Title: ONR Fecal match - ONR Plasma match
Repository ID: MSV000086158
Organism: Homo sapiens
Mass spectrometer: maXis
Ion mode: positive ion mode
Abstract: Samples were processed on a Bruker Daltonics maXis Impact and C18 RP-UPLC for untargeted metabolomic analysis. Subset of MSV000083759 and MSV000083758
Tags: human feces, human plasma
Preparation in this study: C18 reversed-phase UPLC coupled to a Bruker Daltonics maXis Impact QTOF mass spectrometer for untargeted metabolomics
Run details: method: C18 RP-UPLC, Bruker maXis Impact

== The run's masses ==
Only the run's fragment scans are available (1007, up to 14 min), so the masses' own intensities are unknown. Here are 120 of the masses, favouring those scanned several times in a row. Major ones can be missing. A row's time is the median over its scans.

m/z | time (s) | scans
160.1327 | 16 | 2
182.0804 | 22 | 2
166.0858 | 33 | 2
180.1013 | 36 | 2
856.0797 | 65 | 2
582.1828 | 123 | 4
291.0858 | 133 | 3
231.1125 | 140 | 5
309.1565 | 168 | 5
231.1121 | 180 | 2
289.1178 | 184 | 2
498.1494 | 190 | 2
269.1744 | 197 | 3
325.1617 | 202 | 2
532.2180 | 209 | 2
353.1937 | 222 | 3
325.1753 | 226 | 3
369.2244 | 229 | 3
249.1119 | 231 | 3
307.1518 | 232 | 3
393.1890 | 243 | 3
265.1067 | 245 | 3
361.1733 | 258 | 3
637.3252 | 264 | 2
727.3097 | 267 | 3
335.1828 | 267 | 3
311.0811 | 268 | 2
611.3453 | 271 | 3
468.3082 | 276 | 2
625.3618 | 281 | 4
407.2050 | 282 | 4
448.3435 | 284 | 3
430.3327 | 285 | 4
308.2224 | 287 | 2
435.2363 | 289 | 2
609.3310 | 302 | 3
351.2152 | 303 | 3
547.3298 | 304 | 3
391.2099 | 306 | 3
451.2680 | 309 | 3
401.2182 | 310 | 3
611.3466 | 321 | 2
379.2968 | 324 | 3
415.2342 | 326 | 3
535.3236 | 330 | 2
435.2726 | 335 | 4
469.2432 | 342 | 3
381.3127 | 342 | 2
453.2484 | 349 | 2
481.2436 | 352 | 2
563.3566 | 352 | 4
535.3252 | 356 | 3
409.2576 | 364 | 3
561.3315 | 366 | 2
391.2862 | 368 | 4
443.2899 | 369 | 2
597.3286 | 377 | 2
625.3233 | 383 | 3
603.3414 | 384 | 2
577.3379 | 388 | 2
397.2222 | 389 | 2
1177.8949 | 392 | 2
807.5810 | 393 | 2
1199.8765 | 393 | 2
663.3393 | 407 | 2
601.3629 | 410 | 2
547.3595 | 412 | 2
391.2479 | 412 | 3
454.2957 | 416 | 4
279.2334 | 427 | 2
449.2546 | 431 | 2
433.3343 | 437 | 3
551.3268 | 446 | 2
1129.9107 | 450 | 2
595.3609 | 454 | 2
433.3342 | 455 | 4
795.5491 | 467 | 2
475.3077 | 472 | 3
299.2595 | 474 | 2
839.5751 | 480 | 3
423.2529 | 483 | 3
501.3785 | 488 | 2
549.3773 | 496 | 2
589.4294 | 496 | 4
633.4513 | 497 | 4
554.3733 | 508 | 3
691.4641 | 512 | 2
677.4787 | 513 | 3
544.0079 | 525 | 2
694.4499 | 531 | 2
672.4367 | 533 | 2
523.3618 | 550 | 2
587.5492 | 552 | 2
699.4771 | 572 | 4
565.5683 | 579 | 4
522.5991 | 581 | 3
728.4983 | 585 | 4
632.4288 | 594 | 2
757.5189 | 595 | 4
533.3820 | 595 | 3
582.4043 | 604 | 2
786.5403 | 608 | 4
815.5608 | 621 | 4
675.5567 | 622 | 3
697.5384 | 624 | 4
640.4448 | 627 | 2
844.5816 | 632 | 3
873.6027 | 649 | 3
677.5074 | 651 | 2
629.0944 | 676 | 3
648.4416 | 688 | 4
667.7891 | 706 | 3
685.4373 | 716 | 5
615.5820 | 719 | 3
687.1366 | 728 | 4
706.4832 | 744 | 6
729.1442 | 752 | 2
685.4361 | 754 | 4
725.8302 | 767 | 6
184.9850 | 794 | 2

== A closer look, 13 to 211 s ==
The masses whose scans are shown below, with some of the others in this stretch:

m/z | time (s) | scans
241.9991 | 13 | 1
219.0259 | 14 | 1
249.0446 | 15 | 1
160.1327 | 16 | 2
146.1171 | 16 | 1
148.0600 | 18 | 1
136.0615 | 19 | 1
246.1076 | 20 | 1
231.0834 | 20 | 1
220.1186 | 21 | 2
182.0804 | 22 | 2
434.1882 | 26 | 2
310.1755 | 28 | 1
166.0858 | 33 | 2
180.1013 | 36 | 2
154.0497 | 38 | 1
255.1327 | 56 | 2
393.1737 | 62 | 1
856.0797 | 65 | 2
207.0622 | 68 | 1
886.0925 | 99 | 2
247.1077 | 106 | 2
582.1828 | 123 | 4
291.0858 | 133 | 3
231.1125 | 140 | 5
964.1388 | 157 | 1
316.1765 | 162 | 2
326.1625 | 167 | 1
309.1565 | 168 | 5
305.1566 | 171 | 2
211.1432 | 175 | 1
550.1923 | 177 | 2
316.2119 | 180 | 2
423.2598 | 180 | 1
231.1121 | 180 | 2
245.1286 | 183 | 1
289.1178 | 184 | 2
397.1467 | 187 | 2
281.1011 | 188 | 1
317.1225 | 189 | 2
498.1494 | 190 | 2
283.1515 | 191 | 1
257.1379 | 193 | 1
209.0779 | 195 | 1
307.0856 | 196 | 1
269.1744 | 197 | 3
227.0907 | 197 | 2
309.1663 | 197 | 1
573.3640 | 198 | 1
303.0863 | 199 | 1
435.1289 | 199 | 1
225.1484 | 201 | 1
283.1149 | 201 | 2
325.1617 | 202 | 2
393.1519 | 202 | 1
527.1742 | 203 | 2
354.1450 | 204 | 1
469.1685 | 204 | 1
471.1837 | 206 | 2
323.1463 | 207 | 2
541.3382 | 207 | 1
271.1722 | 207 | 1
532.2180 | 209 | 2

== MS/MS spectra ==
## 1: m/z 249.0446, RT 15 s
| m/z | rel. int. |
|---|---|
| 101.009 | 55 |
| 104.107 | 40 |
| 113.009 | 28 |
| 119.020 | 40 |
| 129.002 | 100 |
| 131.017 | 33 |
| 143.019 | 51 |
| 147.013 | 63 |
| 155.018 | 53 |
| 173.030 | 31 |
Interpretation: No confident match or formula.

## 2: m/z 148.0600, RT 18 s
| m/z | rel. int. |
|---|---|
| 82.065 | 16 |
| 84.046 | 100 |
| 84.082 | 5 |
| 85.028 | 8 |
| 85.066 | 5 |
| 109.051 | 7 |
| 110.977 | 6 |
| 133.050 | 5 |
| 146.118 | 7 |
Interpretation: [M+H]+ of C5H9NO4, probably glutamic acid, NC(CCC(=O)O)C(=O)O. Confidence 0.82.
Ranked candidates for C5H9NO4 [M+H]+:
  glutamic acid, NC(CCC(=O)O)C(=O)O, p=82%
  not listed, p=18%
Peak formulas, by exact mass:
  109.051 C3H9O4+
  85.028 C4H5O2+
  84.046 C4H6NO+

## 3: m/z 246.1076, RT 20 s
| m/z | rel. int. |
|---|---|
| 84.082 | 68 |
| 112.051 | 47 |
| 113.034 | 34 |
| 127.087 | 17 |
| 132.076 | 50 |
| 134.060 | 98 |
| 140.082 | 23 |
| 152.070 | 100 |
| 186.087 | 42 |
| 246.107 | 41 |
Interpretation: Losses from the precursor: C2H4O2 to 186.087. Tentative formulas, best first: C9H16N3O5+ 0.70. The first would be C9H15N3O5 as [M+H]+. Under C9H16N3O5+: assigned ions: 186.087 C7H12N3O3+, 152.070 C8H10NO2+, 140.082 C6H10N3O+, 134.060 C8H8NO+, 132.076 C4H10N3O2+, 127.087 C6H11N2O+, 113.034 C4H5N2O2+, 112.051 C4H6N3O+, 84.082 C5H10N+.

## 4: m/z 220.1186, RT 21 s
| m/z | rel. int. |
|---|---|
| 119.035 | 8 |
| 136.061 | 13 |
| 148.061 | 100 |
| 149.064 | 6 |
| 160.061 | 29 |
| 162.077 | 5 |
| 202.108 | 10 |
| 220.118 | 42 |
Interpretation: Tentatively Zeatin, CC(=CCNc1nc[nH]c2ncnc1-2)CO (C10H13N5O, [M+H]+). Confidence 0.58.
Ranked candidates for C10H13N5O [M+H]+:
  Zeatin, CC(=CCNc1nc[nH]c2ncnc1-2)CO, p=58%
  3-ethyl-1-(7H-purin-6-yl)azetidin-3-ol, CCC1(O)CN(c2ncnc3nc[nH]c23)C1, p=9%
  not listed, p=33%
Peak formulas, by exact mass:
  220.118 C10H14N5O+ precursor
  202.108 C10H12N5+
  162.077 C7H8N5+
  160.061 C7H6N5+
  148.061 C6H6N5+
  136.061 C5H6N5+
  119.035 C5H3N4+

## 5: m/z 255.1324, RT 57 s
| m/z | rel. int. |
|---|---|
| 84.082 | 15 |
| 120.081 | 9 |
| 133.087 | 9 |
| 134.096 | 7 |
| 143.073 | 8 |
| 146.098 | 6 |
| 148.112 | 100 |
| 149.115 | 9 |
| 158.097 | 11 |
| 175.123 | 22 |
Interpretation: Ion C12H19N2O4+, likely [M+H]+ of C12H18N2O4; structure open. Confidence 0.89.
Peak formulas, by exact mass:
  175.123 C11H15N2+
  158.097 C11H12N+
  148.112 C10H14N+
  146.098 C10H12N+
  134.096 C9H12N+
  133.087 C6H13O3+
  120.081 C8H10N+
  84.082 C5H10N+

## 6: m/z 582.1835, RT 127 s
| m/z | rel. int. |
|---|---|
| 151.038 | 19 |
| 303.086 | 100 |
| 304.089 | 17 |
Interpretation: Tentative formulas, best first: C26H32NO14+ 0.55. The first would be C26H28O14 as [M+NH4]+. Under C26H32NO14+: fragment formulas: 303.086 C16H15O6+, 151.038 C8H7O3+.

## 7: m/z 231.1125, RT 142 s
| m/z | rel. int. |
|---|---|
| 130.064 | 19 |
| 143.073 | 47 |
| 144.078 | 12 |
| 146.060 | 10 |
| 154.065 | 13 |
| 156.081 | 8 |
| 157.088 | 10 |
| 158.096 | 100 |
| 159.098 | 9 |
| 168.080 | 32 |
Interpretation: Neutral formula C13H14N2O2 ([M+H]+); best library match Tetrahydroharman-3-carboxylic acid, SMILES CC1NC(C(=O)O)Cc2c1[nH]c1ccccc21.
Peak formulas, by exact mass:
  168.080 C12H10N+
  158.096 C11H12N+
  156.081 C11H10N+
  154.065 C11H8N+
  146.060 C9H8NO+
  130.064 C9H8N+ indolylmethyl (quinolinium)

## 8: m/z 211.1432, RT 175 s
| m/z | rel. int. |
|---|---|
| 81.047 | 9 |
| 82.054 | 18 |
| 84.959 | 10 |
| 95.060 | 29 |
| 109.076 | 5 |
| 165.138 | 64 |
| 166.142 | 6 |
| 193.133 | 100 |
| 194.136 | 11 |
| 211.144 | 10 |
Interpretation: Ion C11H19N2O2+, likely [M+H]+ of C11H18N2O2; structure open. Confidence 0.98. Likely class: Fatty Acyls.
Ranked candidates for C11H18N2O2 [M+H]+:
  8-(1H-imidazol-5-yl)octanoic acid, O=C(O)CCCCCCCc1cnc[nH]1, p=44%
  not listed, p=56%
Peak formulas, by exact mass:
  211.144 C11H19N2O2+ precursor
  193.133 C11H17N2O+
  165.138 C10H17N2+
  109.076 C6H9N2+
  95.060 C5H7N2+
  81.047 C4H5N2+

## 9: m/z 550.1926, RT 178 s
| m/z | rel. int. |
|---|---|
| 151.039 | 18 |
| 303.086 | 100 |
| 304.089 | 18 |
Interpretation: Tentative formulas, best first: C26H32NO12+ 0.39.

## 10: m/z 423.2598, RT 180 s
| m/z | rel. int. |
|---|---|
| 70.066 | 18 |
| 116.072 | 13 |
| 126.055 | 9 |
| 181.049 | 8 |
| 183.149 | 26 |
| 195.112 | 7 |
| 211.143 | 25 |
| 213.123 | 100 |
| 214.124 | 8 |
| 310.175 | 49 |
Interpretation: Ion C21H35N4O5+, likely [M+H]+ of C21H34N4O5; structure open. Confidence 0.96. Likely class: Polypeptides.
Ranked candidates for C21H34N4O5 [M+H]+:
  CC(C)CC(N)C(=O)N1CCCC1C(=O)N1CCCC1C(=O)N1CCCC1C(=O)O (in silico), p=12%
  CCC(C)C(N)C(=O)N1CCCC1C(=O)N1CCCC1C(=O)N1CCCC1C(=O)O (in silico), p=9%
  not listed, p=79%
Peak formulas, by exact mass:
  310.175 C15H24N3O4+
  213.123 C10H17N2O3+
  195.112 C10H15N2O2+
  183.149 C10H19N2O+
  126.055 C6H8NO2+
  116.072 C5H10NO2+
  70.066 C4H8N+

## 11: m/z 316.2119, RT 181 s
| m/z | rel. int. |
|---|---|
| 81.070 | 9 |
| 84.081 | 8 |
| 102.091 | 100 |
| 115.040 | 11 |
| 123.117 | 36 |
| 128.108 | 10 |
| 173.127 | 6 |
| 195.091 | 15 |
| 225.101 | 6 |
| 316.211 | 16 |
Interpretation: Ion C16H30NO5+, likely [M+H]+ of C16H29NO5; structure open. Confidence 0.84.
Ranked candidates for C16H29NO5 [M+H]+:
  COC(=O)CCC(=O)OCCN1C(C)(C)CC(O)CC1(C)C, p=21%
  COC(=O)CCC(=O)OC1CC(C)(C)N(CCO)C(C)(C)C1 (in silico), p=6%
  not listed, p=73%
Peak formulas, by exact mass:
  316.211 C16H30NO5+ precursor
  128.108 C7H14NO+
  123.117 C9H15+
  115.040 C5H7O3+
  102.091 C5H12NO+
  84.081 C5H10N+
  81.070 C6H9+

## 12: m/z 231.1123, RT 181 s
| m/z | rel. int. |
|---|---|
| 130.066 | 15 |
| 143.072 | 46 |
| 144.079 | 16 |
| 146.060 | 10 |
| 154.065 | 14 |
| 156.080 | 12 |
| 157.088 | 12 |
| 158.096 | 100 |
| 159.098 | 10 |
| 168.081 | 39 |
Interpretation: [M+H]+ of Tetrahydroharman-3-carboxylic acid (C13H14N2O2); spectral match. CC1NC(C(=O)O)Cc2c1[nH]c1ccccc21.
Peak formulas, by exact mass:
  168.081 C12H10N+
  158.096 C11H12N+
  156.080 C11H10N+
  154.065 C11H8N+
  146.060 C9H8NO+
  130.066 C9H8N+ indolylmethyl (quinolinium)

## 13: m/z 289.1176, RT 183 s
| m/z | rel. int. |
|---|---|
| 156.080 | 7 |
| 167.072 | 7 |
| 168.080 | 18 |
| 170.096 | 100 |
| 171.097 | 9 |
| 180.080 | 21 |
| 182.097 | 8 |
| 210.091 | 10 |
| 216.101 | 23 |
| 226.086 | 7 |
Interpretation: Ion C15H17N2O4+, likely [M+H]+ of C15H16N2O4; structure open. Confidence 0.98.
Ranked candidates for C15H16N2O4 [M+H]+:
  O=C(O)CCC1NC(C(=O)O)Cc2c1[nH]c1ccccc21, p=49%
  O=C(O)CCC1(C(=O)O)NCCc2c1[nH]c1ccccc21, p=9%
  not listed, p=42%
Peak formulas, by exact mass:
  226.086 C14H12NO2+
  216.101 C13H14NO2+
  210.091 C14H12NO+
  182.097 C13H12N+
  180.080 C13H10N+
  170.096 C12H12N+
  168.080 C12H10N+
  167.072 C9H11O3+
  156.080 C11H10N+

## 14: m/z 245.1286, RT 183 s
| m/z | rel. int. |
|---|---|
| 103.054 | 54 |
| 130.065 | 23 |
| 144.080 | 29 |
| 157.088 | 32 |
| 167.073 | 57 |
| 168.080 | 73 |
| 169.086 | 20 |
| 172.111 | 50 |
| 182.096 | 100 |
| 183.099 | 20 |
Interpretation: Ion C14H17N2O2+, likely [M+H]+ of C14H16N2O2; structure open. Confidence 0.90.
Ranked candidates for C14H16N2O2 [M+H]+:
  CC1(C)NC(C(=O)O)Cc2c1[nH]c1ccccc21, p=36%
  CCC1NC(C(=O)O)Cc2c1[nH]c1ccccc21, p=18%
  not listed, p=46%
Peak formulas, by exact mass:
  182.096 C13H12N+
  172.111 C12H14N+
  168.080 C12H10N+
  144.080 C10H10N+
  130.065 C9H8N+
  103.054 C8H7+

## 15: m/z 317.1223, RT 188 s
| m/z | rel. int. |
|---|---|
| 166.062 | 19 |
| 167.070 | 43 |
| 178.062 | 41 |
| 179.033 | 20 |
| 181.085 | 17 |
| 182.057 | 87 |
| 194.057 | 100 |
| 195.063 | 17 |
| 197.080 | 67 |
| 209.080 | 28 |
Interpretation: Ion C14H21O8+, likely [M+H]+ of C14H20O8; structure open. Confidence 0.95.
Peak formulas, by exact mass:
  209.080 C11H13O4+
  197.080 C10H13O4+
  181.085 C10H13O3+
  167.070 C9H11O3+

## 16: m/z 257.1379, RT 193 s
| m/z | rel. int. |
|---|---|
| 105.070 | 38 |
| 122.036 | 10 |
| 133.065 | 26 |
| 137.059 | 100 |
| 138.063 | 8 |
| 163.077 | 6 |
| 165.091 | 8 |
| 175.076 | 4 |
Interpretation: Ion C13H21O5+, likely [M+H]+ of C13H20O5; structure open. Confidence 0.97.
Ranked candidates for C13H20O5 [M+H]+:
  2-[4-(3-Hydroxypropyl)-2-methoxyphenoxy]-1,3-propanediol, COc1cc(CCCO)ccc1OC(CO)CO, p=50%
  not listed, p=50%
Peak formulas, by exact mass:
  175.076 C11H11O2+
  165.091 C10H13O2+
  163.077 C10H11O2+
  137.059 C8H9O2+
  133.065 C9H9O+
  105.070 C8H9+

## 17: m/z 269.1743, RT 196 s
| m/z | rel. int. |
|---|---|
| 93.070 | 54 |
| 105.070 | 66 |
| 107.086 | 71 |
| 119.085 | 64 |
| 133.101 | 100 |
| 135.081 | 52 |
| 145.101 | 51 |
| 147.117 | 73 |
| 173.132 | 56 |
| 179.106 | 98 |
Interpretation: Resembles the [M+H]+ spectrum of artemisinin (CC1CCC2C(C)C(=O)OC3OC4(C)CCC1C32OO4, m/z 283.1540); the precursor differs by +H2 -O. (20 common, 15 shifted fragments) That gives C15H24O4 ([M+H]+). Most simply a carbonyl reduced to CH2, position undetermined. The formula is firmer than the structure.
Peak formulas, by exact mass:
  179.106 C11H15O2+
  173.132 C13H17+
  147.117 C11H15+
  145.101 C11H13+
  135.081 C9H11O+
  133.101 C10H13+
  119.085 C9H11+
  107.086 C8H11+
  105.070 C8H9+
  93.070 C7H9+

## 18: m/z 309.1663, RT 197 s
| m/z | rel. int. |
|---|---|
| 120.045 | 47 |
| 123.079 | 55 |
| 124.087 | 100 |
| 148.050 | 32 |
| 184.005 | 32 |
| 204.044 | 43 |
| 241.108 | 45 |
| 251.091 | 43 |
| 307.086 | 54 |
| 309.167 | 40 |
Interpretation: Probably not a sample metabolite as such: calcium adduct ion, CaC12H31NO3S+. Confidence 0.55.

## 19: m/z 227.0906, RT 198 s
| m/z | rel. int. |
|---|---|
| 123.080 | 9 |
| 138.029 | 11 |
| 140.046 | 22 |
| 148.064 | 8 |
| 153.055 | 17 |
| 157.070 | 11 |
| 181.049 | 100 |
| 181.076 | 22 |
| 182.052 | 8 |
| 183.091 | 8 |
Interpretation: Ion C11H15O5+, likely [M+H]+ of C11H14O5; structure open. This scan alone may not settle the call. Confidence 0.93.
Ranked candidates for C11H14O5 [M+H]+:
  COc1cc(C(=O)CCO)cc(OC)c1O, p=44%
  3-hydroxy-1-(3-hydroxy-4,5-dimethoxyphenyl)propan-1-one, COc1cc(C(=O)CCO)cc(O)c1OC, p=4%
  not listed, p=52%
Peak formulas, by exact mass:
  181.049 C9H9O4+
  153.055 C8H9O3+
  123.080 C8H11O+

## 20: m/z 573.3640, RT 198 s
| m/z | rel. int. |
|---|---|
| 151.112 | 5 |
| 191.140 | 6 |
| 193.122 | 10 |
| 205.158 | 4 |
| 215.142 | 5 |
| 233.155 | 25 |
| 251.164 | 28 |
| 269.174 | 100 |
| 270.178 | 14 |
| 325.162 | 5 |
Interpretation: The ion is C30H53O10+. Confidence 0.95.
Peak formulas, by exact mass:
  325.162 C17H25O6+
  269.174 C15H25O4+
  251.164 C15H23O3+
  233.155 C15H21O2+
  215.142 C15H19O+
  205.158 C14H21O+
  193.122 C12H17O2+
  151.112 C10H15O+

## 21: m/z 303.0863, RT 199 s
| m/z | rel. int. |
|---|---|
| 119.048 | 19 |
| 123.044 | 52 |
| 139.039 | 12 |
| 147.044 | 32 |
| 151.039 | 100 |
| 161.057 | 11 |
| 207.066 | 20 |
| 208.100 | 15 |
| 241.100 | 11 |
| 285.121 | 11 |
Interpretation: The ion is C16H15O6+. Confidence 0.93.
Peak formulas, by exact mass:
  207.066 C11H11O4+
  151.039 C8H7O3+
  147.044 C9H7O2+
  139.039 C7H7O3+
  123.044 C7H7O2+
  119.048 C8H7O+

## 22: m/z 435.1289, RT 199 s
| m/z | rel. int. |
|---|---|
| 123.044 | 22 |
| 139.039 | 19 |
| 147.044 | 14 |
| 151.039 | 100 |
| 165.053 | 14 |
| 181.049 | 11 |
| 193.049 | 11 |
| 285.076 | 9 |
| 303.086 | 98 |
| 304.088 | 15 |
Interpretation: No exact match. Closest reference: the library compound, OCC1OC(Oc2cc(O)c3c(c2)OC(c2ccc(O)c(O)c2)C(O)C3)C(O)C1O ([M+H]+ 423.1286), shifted by +12.0000 (+C). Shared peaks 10, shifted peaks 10. Formula C21H22O10, [M+H]+. Treat the relationship as a lead only.
Peak formulas, by exact mass:
  303.086 C16H15O6+
  285.076 C16H13O5+
  193.049 C10H9O4+
  181.049 C9H9O4+
  165.053 C9H9O3+
  151.039 C8H7O3+
  147.044 C9H7O2+
  139.039 C7H7O3+
  123.044 C7H7O2+

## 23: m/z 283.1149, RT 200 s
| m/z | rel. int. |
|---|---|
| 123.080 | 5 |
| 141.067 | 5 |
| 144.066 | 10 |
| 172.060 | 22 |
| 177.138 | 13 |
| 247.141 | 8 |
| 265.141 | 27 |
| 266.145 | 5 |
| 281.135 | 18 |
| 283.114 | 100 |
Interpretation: Not annotated.

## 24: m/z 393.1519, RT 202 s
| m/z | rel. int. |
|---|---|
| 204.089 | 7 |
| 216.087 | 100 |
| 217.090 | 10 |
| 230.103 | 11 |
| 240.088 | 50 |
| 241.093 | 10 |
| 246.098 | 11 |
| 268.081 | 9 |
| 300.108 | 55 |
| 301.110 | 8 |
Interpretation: Tentatively COC(=O)NC(C(=O)OC)C(O)Cc1c(C)nc2n(C)c3nc[nH]c3c(=O)n12 (C16H20N6O6, [M+H]+). Confidence 0.65.
Ranked candidates for C16H20N6O6 [M+H]+:
  COC(=O)NC(C(=O)OC)C(O)Cc1c(C)nc2n(C)c3nc[nH]c3c(=O)n12, p=65%
  COC(=O)NC(CC(O)c1c(C)nc2n(C)c3nc[nH]c3c(=O)n12)C(=O)OC (in silico), p=3%
  not listed, p=32%
Peak formulas, by exact mass:
  300.108 C14H14N5O3+

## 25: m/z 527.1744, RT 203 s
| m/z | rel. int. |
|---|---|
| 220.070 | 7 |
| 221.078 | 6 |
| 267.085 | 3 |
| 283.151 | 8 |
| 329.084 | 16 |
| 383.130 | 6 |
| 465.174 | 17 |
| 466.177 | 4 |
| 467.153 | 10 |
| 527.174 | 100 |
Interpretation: Ion C22H32NaO13+, likely [M+Na]+ of C22H32O13; structure open. Confidence 0.95.
Ranked candidates for C22H32O13 [M+Na]+:
  COc1cc(CCO)cc(OC)c1OC1OC(COC(=O)CC(C)(O)CC(=O)O)C(O)C(O)C1O (in silico), p=10%
  COc1cc(CC(O)CO)ccc1OC1OC(COC(=O)CC(C)(O)CC(=O)O)C(O)C(O)C1O (in silico), p=4%
  not listed, p=86%
Peak formulas, by exact mass:
  527.174 C22H32NaO13+ precursor
  467.153 C20H28NaO11+
  465.174 C21H30NaO10+
  383.130 C16H24NaO9+
  329.084 C12H18NaO9+
  221.078 C10H14NaO4+

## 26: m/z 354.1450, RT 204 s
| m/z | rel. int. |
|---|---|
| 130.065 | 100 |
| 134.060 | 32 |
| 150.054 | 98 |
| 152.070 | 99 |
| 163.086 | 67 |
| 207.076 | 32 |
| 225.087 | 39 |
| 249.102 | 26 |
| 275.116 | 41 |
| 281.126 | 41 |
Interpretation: Ion C19H20N3O4+, likely [M+H]+ of C19H19N3O4; structure open. Confidence 0.86.
Ranked candidates for C19H19N3O4 [M+H]+:
  Cc1ncc(CO)c(C2NC(C(=O)O)Cc3c2[nH]c2ccccc32)c1O, p=46%
  Cc1ncc(CO)c(C=NC(Cc2c[nH]c3ccccc23)C(=O)O)c1O, p=9%
  O=C(O)C1=CC(=CC=NC(Cc2c[nH]c3ccccc23)C(=O)O)CCN1, p=3%
  not listed, p=42%
Peak formulas, by exact mass:
  281.126 C17H17N2O2+
  249.102 C16H13N2O+
  225.087 C10H13N2O4+
  207.076 C10H11N2O3+
  163.086 C9H11N2O+
  152.070 C8H10NO2+
  150.054 C8H8NO2+
  134.060 C8H8NO+
  130.065 C9H8N+

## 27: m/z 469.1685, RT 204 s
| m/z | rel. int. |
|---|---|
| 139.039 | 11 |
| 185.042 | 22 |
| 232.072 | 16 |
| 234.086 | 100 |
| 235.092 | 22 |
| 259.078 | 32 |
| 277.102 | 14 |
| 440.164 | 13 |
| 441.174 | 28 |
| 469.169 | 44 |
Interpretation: Ion C20H30NaO11+, likely [M+Na]+ of C20H30O11; structure open. Confidence 0.92.
Ranked candidates for C20H30O11 [M+Na]+:
  COc1cc(C=CCO)cc(OC)c1OC(CO)COC1OC(CO)C(O)C(O)C1O, p=41%
  not listed, p=59%
Peak formulas, by exact mass:
  469.169 C20H30NaO11+ precursor
  441.174 C19H30NaO10+
  277.102 C13H18NaO5+
  259.078 C9H16NaO7+
  185.042 C6H10NaO5+

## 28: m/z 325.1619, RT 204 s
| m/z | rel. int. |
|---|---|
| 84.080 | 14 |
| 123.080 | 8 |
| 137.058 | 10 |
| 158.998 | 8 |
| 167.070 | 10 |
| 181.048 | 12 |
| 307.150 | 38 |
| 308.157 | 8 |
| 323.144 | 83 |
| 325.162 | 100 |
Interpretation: Losses from the precursor: H2O to 307.150. Tentative formulas, best first: C12H25N2O8+ 0.70. The first would be C12H24N2O8 as [M+H]+. Under C12H25N2O8+: fragments: 307.150 C12H23N2O7+, 181.048 C9H9O4+, 167.070 C9H11O3+, 137.058 C8H9O2+, 123.080 C8H11O+, 84.080 C5H10N+.

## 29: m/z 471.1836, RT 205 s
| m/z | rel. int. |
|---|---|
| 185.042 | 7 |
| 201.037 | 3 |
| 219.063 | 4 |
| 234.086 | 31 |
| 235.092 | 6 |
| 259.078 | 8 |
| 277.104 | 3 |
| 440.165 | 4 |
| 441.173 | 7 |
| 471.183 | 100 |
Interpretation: Ion C20H32NaO11+, likely [M+Na]+ of C20H32O11; structure open. Confidence 0.98.
Ranked candidates for C20H32O11 [M+Na]+:
  COc1cc(CCCO)cc(OC)c1OC(CO)COC1OC(CO)C(O)C(O)C1O (in silico), p=19%
  COc1cc(OC(CO)COC2OC(CO)C(O)C(O)C2O)c(OC)cc1CCCO, p=13%
  not listed, p=68%
Peak formulas, by exact mass:
  471.183 C20H32NaO11+ precursor
  441.173 C19H30NaO10+
  277.104 C13H18NaO5+
  219.063 C10H12NaO4+
  201.037 C6H10NaO6+
  185.042 C6H10NaO5+

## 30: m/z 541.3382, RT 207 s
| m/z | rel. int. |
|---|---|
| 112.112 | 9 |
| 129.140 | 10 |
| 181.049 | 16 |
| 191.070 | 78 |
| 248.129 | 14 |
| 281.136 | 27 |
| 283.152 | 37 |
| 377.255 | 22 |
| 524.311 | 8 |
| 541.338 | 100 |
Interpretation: Ion C30H45N4O5+, likely [M+H]+ of C30H44N4O5; structure open. Confidence 0.83.
Peak formulas, by exact mass:
  541.338 C30H45N4O5+ precursor
  524.311 C30H42N3O5+
  377.255 C20H33N4O3+
  248.129 C14H18NO3+
  191.070 C11H11O3+
  129.140 C7H17N2+
  112.112 C7H14N+

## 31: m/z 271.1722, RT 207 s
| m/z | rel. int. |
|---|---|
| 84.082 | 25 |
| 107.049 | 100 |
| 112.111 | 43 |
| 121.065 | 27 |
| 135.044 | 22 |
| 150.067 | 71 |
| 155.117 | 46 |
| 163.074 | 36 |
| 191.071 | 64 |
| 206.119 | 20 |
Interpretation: By mass alone: 112.111 C7H14N+, 84.082 C5H10N+. Possible markers: 84.082 (lysine or pipecolate immonium).

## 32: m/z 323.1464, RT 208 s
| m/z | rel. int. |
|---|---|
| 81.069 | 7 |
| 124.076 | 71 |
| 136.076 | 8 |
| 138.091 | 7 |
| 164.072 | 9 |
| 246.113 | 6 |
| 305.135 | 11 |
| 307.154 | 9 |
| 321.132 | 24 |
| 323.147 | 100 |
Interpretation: Ion formula probably C15H24NaO6+. This scan alone may not settle the call.

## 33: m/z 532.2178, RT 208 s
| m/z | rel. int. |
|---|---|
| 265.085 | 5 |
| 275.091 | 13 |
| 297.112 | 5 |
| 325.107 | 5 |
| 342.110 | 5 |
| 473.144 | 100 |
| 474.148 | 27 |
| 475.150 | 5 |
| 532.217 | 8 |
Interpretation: Losses from the precursor: C3H9N to 473.144. Tentative formulas, best first: C27H34NO10+ 0.13.

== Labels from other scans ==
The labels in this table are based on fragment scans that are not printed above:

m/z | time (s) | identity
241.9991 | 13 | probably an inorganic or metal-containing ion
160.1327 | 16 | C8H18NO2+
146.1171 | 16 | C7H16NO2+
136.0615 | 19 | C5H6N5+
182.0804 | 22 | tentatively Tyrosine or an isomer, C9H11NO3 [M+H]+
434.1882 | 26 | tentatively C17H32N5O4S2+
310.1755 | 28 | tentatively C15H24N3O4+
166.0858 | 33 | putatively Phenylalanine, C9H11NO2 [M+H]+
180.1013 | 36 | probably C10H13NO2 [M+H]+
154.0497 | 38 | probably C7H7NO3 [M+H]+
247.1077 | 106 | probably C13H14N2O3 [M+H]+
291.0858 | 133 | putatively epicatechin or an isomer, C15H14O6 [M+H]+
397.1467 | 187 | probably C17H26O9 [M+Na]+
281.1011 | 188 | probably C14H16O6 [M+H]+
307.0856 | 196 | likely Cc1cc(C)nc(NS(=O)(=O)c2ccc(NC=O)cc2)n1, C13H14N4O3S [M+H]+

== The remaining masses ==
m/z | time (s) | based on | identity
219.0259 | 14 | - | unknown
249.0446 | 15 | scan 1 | unknown
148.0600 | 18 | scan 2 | likely glutamic acid, C5H9NO4 [M+H]+
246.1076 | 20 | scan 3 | unknown
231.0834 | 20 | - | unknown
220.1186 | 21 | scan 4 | tentatively Zeatin, C10H13N5O [M+H]+
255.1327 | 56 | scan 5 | probably C12H18N2O4 [M+H]+
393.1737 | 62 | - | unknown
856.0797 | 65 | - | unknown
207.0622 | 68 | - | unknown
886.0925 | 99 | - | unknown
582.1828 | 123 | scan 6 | unknown
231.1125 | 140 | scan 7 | putatively Tetrahydroharman-3-carboxylic acid, C13H14N2O2 [M+H]+
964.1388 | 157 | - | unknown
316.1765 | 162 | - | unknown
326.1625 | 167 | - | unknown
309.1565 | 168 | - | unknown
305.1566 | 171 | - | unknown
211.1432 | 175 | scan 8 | probably C11H18N2O2 [M+H]+
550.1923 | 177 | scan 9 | unknown
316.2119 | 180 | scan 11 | probably C16H29NO5 [M+H]+
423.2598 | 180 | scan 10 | probably C21H34N4O5 [M+H]+
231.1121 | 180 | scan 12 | putatively Tetrahydroharman-3-carboxylic acid, C13H14N2O2 [M+H]+
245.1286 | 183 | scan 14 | probably C14H16N2O2 [M+H]+
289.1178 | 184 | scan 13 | probably C15H16N2O4 [M+H]+
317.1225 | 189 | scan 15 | probably C14H20O8 [M+H]+
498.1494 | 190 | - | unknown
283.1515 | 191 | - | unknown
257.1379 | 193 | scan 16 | probably C13H20O5 [M+H]+
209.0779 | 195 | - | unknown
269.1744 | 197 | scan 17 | probably C15H24O4 [M+H]+
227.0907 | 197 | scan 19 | probably C11H14O5 [M+H]+
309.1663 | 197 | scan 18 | probably a calcium adduct ion
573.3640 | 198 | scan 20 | C30H53O10+
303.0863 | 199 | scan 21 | C16H15O6+
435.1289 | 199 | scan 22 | probably C21H22O10 [M+H]+
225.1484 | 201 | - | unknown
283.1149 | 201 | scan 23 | unknown
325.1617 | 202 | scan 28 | unknown
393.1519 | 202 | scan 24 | tentatively COC(=O)NC(C(=O)OC)C(O)Cc1c(C)nc2n(C)c3nc[nH]c3c(=O)n12, C16H20N6O6 [M+H]+
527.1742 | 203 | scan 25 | probably C22H32O13 [M+Na]+
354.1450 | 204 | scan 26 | probably C19H19N3O4 [M+H]+
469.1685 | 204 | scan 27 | probably C20H30O11 [M+Na]+
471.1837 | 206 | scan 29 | probably C20H32O11 [M+Na]+
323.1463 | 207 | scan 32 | tentatively C15H24NaO6+
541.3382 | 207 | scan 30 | probably C30H44N4O5 [M+H]+
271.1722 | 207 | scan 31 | unknown
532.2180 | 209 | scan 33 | unknown